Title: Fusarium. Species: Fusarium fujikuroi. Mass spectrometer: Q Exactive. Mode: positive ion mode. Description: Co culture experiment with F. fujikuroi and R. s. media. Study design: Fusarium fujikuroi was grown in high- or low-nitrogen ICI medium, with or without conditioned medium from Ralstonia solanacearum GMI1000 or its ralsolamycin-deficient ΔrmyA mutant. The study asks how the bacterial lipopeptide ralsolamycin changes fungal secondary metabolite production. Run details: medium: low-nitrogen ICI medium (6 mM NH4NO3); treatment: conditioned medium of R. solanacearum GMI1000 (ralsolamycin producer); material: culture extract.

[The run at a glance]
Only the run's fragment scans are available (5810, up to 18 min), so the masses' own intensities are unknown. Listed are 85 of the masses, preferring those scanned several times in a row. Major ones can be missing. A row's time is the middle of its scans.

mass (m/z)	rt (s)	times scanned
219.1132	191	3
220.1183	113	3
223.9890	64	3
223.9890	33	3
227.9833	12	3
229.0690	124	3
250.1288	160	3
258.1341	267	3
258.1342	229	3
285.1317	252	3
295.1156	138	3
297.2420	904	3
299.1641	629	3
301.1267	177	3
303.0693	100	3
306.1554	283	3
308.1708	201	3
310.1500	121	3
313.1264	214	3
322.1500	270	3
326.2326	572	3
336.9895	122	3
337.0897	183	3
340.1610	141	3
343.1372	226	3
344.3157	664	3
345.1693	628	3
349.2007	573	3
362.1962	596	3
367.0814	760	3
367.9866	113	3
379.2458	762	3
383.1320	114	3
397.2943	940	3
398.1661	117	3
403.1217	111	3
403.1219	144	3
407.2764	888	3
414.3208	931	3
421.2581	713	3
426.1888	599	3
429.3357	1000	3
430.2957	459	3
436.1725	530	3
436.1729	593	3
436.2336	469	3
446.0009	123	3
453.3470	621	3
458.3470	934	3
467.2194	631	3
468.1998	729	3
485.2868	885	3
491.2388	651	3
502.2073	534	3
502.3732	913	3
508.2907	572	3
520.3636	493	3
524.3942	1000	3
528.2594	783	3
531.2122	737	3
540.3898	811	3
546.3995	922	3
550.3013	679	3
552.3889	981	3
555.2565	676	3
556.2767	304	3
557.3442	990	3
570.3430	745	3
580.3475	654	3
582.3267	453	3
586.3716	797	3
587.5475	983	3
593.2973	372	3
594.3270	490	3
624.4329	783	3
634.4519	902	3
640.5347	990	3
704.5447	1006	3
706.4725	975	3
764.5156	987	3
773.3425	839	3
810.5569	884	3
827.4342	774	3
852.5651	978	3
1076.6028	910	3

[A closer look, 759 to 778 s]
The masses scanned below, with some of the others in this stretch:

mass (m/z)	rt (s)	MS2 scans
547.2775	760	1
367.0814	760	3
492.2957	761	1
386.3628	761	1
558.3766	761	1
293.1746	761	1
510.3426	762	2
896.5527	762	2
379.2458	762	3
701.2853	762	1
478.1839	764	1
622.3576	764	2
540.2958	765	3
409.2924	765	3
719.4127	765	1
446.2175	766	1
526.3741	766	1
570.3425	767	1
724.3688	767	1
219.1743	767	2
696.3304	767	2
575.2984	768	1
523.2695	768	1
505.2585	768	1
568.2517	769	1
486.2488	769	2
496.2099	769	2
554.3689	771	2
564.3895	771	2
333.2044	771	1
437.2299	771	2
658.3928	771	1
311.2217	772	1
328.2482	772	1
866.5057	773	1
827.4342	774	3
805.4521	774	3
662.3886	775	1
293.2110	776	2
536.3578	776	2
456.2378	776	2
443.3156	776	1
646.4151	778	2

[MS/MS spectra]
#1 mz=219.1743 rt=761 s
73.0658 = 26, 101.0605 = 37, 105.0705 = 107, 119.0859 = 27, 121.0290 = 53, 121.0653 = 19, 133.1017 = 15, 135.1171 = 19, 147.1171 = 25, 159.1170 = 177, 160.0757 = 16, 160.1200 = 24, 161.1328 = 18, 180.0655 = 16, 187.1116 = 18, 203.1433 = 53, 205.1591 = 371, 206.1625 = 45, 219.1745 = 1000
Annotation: Assigned product ions: 205.1591 C14H21O+, 203.1433 C14H19O+, 159.1170 C12H15+, 105.0705 C8H9+. Composition C15H23O+; not identified further. (p = 1.00)

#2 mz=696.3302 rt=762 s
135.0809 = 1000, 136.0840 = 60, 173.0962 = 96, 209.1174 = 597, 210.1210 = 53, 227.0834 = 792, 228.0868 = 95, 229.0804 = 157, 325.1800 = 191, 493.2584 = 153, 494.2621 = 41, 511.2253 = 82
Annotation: Peaks explained: 511.2253 C30H36ClO5+, 227.0834 C12H16ClO2+, 209.1174 C12H17O3+, 173.0962 C12H13O+. Likely formula C39H47ClO8 ([M+NH4]+, ion C39H51ClNO8+). (p = 0.90).
Structure candidates for C39H47ClO8 [M+NH4]+, most likely first: CC(C)(c1ccc(OCC(O)CO)cc1)c1ccc(OCC(O)COc2ccc(C(C)(C)c3ccc(OCC(O)CCl)cc3)cc2)cc1 (in silico) 21% | none of these 79%

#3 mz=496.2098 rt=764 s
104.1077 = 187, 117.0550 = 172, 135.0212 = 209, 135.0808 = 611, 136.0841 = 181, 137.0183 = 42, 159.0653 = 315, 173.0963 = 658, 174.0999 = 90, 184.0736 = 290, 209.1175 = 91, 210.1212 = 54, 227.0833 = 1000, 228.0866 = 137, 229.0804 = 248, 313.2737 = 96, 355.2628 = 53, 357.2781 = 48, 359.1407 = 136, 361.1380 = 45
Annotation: Composition C25H35ClNO7+; not identified further. (p = 0.98)

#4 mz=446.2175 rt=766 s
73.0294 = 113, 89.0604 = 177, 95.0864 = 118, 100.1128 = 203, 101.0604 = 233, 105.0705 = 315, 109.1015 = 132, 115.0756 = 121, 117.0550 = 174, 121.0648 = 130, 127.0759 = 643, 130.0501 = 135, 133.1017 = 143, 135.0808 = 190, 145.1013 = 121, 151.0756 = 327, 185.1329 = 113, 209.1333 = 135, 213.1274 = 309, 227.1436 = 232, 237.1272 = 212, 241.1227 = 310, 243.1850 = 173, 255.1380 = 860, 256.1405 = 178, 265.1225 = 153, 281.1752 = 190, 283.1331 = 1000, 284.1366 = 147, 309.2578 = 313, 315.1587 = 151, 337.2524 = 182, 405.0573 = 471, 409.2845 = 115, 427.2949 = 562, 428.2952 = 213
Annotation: Assigned product ions: 283.1331 C18H19O3+, 255.1380 C17H19O2+, 151.0756 C9H11O2+, 127.0759 C7H11O2+. Likely formula C24H31NO7 ([M+H]+, ion C24H32NO7+). (p = 0.76)

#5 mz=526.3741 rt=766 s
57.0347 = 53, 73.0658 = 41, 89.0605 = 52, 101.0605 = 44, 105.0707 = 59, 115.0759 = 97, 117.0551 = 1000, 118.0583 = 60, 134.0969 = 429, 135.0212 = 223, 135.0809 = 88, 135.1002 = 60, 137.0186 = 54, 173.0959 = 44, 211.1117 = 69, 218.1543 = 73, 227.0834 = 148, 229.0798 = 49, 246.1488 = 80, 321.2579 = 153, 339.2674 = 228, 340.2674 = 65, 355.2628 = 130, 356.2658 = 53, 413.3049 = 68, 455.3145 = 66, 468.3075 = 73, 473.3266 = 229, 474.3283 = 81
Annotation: Fragments: 473.3266 C29H45O5+, 117.0551 C5H9O3+, 115.0759 C6H11O2+. Composition C29H52NO7+; not identified further. (p = 0.95)

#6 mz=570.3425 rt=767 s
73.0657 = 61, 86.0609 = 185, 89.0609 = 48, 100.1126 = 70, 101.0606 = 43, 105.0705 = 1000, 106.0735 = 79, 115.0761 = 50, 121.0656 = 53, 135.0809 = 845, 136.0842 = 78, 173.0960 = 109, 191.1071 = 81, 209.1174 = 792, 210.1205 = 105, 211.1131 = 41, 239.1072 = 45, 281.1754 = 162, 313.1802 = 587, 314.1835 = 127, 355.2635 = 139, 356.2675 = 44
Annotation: Fragments with one fitting formula: 105.0705 C8H9+, 100.1126 C6H14N+, 86.0609 C4H8NO+, 73.0657 C4H9O+.

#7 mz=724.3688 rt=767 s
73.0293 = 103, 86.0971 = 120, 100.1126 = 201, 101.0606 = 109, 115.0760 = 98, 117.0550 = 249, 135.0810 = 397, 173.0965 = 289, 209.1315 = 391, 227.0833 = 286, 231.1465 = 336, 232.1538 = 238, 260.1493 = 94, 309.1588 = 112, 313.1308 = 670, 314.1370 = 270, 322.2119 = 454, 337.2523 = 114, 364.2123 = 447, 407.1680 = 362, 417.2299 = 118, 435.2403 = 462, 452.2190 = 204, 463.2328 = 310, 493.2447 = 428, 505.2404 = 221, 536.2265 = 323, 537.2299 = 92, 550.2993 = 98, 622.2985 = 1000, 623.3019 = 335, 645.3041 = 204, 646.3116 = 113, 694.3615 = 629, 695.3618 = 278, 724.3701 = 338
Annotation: Losses from the precursor: CH2O to 694.3615. Fragments with one fitting formula: 117.0550 C5H9O3+, 101.0606 C5H9O2+, 100.1126 C6H14N+, 86.0971 C5H12N+, 73.0293 C3H5O2+.

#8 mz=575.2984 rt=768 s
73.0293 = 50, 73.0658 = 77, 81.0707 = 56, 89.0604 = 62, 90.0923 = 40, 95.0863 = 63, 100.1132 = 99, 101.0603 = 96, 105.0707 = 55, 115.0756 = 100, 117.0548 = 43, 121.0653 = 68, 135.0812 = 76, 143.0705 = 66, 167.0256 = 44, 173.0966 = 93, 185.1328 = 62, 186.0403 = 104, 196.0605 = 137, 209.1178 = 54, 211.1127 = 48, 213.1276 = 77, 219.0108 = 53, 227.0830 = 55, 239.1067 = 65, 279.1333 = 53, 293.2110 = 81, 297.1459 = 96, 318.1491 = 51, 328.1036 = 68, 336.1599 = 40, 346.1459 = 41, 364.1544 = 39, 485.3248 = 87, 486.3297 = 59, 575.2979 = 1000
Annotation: Ion formula probably C30H48KO8+. Another ion of the same compound would help confirm this. (p = 0.61)

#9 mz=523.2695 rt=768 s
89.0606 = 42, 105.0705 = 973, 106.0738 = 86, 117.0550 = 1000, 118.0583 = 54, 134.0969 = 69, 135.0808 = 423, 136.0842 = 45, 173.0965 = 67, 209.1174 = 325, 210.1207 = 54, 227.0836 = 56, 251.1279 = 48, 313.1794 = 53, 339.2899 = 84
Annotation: Fragments with one fitting formula: 134.0969 C9H12N+, 117.0550 C5H9O3+, 105.0705 C8H9+.

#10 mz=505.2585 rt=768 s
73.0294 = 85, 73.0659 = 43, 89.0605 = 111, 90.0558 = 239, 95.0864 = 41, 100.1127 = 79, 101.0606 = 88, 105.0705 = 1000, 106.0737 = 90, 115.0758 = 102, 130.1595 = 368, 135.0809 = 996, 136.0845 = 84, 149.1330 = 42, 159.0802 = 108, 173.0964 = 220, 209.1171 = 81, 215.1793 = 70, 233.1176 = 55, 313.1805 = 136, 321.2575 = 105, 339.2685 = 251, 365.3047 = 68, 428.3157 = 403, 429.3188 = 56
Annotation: Fragments with one fitting formula: 130.1595 C8H20N+, 115.0758 C6H11O2+, 105.0705 C8H9+, 90.0558 C3H8NO2+, 89.0605 C4H9O2+.

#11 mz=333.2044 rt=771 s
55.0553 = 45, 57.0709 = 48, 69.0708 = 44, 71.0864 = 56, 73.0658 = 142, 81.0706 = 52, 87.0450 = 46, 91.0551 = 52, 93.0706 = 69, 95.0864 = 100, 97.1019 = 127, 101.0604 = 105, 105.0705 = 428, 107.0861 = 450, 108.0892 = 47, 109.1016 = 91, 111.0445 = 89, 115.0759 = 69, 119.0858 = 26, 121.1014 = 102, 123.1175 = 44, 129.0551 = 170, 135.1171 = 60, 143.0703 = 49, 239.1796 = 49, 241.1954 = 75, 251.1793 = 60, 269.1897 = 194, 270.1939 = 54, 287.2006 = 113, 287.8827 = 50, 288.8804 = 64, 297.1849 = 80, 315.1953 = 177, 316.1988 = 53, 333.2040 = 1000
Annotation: Composition C18H30NaO4+; not identified further. Another ion of the same compound would help confirm this. (p = 0.95)

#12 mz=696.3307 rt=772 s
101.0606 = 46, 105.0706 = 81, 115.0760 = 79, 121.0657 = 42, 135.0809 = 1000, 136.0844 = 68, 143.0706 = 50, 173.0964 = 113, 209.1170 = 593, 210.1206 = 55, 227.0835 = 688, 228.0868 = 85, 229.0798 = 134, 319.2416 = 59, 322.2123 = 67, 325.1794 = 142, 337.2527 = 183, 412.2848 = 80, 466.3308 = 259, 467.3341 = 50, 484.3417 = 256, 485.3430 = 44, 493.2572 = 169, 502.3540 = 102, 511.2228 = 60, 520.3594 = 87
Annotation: Peaks explained: 227.0835 C12H16ClO2+, 209.1170 C12H17O3+. Composition C39H51ClNO8+; not identified further. (p = 0.90) Likely class: Benzene and substituted derivatives.

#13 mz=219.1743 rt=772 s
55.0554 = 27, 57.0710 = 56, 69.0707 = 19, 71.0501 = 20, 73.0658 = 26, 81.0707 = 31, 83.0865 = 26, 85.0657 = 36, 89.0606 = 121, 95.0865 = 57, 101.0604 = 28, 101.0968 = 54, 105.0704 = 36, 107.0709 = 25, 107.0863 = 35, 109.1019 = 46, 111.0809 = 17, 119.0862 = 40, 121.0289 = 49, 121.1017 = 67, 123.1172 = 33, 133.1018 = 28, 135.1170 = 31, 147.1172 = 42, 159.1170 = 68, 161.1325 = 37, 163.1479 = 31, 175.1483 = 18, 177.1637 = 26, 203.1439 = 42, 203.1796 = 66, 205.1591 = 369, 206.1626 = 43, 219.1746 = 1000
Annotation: Assigned ions: 205.1591 C14H21O+, 159.1170 C12H15+, 121.1017 C9H13+, 95.0865 C7H11+. Composition C15H23O+; not identified further. (p = 1.00).
Structure candidates for C15H24O2 [M+H-H2O]+, most likely first: 2,6-di-tert-butyl-4-methoxyphenol, COc1cc(C(C)(C)C)c(O)c(C(C)(C)C)c1 12% | 3,5-Di-tert-butyl-4-hydroxybenzyl alcohol, CC(C)(C)c1cc(CO)cc(C(C)(C)C)c1O 10% | none of these 78%

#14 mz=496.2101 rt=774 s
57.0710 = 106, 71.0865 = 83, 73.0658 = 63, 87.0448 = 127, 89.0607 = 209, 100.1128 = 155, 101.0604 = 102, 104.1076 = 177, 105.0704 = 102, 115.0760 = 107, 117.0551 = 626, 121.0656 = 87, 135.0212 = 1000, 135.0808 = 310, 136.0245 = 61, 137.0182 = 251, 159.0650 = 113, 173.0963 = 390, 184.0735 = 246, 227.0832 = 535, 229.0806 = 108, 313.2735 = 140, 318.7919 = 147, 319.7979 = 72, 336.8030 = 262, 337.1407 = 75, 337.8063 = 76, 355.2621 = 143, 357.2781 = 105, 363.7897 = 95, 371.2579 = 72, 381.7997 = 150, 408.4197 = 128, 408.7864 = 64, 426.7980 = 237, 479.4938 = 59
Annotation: Assigned ions: 227.0832 C12H16ClO2+, 135.0212 C5H8ClO2+, 117.0551 C5H9O3+. Ion formula probably C25H35ClNO7+. (p = 0.82)

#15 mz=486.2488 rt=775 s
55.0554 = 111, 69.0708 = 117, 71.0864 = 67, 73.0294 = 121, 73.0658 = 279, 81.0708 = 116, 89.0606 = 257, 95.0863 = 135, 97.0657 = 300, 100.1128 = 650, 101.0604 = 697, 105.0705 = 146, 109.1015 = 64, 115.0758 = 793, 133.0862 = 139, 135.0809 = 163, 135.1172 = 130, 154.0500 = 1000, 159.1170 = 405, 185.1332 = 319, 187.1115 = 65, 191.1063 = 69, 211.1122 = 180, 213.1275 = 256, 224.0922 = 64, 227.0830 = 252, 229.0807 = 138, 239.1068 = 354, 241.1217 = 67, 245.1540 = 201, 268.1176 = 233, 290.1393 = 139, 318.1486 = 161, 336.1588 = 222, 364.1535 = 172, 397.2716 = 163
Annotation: Fragments: 239.1068 C16H15O2+, 159.1170 C12H15+, 154.0500 C7H8NO3+, 115.0758 C6H11O2+, 101.0604 C5H9O2+, 100.1128 C6H14N+. Likely formula C27H35NO7 ([M+H]+, ion C27H36NO7+). (p = 0.78)

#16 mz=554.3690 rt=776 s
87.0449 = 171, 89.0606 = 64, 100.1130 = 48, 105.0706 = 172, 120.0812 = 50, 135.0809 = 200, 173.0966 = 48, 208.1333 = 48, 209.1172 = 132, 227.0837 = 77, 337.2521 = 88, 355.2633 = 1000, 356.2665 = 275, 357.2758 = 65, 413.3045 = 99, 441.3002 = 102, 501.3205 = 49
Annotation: Ion formula probably C30H52NO8+. This scan alone may not settle the call.

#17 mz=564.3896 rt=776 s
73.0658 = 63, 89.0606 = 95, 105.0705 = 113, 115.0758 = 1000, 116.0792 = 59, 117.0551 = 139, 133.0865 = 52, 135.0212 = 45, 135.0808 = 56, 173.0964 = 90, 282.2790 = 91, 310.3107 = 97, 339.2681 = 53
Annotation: Fragments with one fitting formula: 117.0551 C5H9O3+, 115.0758 C6H11O2+, 105.0705 C8H9+, 89.0606 C4H9O2+, 73.0658 C4H9O+. Formula candidates: C32H54NO7+ 0.84.

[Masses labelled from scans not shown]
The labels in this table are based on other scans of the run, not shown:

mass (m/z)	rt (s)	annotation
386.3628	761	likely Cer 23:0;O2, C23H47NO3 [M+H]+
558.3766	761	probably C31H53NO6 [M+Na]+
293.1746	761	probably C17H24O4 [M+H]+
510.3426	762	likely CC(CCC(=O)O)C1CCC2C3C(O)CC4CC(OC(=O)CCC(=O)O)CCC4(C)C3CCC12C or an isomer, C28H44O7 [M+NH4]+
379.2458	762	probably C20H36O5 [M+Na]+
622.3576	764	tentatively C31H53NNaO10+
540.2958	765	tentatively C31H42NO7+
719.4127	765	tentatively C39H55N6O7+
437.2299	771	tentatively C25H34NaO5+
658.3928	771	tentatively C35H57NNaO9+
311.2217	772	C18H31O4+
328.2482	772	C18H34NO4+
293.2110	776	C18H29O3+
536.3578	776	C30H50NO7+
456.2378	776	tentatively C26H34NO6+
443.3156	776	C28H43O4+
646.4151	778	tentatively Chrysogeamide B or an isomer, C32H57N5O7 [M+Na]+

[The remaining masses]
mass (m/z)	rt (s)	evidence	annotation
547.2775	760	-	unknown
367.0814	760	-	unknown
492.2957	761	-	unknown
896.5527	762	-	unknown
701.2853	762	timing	probably [M+Na]+ of the molecule that gives 696.3304 (C39H47ClO8)
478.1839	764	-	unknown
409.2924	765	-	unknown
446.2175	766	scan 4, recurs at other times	probably C24H31NO7 [M+H]+ (perhaps background, or a peak's tail)
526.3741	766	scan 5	C29H52NO7+
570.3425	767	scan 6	unknown
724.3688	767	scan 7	unknown
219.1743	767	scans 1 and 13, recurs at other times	C15H23O+ (perhaps background, or a peak's tail)
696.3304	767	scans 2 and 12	probably C39H47ClO8 [M+NH4]+
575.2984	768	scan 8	tentatively C30H48KO8+
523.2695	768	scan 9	unknown
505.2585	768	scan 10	unknown
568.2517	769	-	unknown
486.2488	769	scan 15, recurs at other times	probably C27H35NO7 [M+H]+ (perhaps background, or a peak's tail)
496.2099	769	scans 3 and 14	C25H35ClNO7+
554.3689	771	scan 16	tentatively C30H52NO8+
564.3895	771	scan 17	unknown
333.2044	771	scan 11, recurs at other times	probably C18H30NaO4+ (perhaps background, or a peak's tail)
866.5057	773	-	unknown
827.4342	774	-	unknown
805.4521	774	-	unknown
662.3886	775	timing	probably [M+K]+ of the molecule that gives 646.4151 (tentatively Chrysogeamide B or an isomer)

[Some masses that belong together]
- At 767 s, 2 masses probably come from one molecule, C39H47ClO8: 696.3304 [M+NH4]+ and 701.2853 [M+Na]+.
- At 778 s, 2 masses probably come from one molecule, tentatively Chrysogeamide B or an isomer (C32H57N5O7): 646.4151 [M+Na]+ and 662.3886 [M+K]+.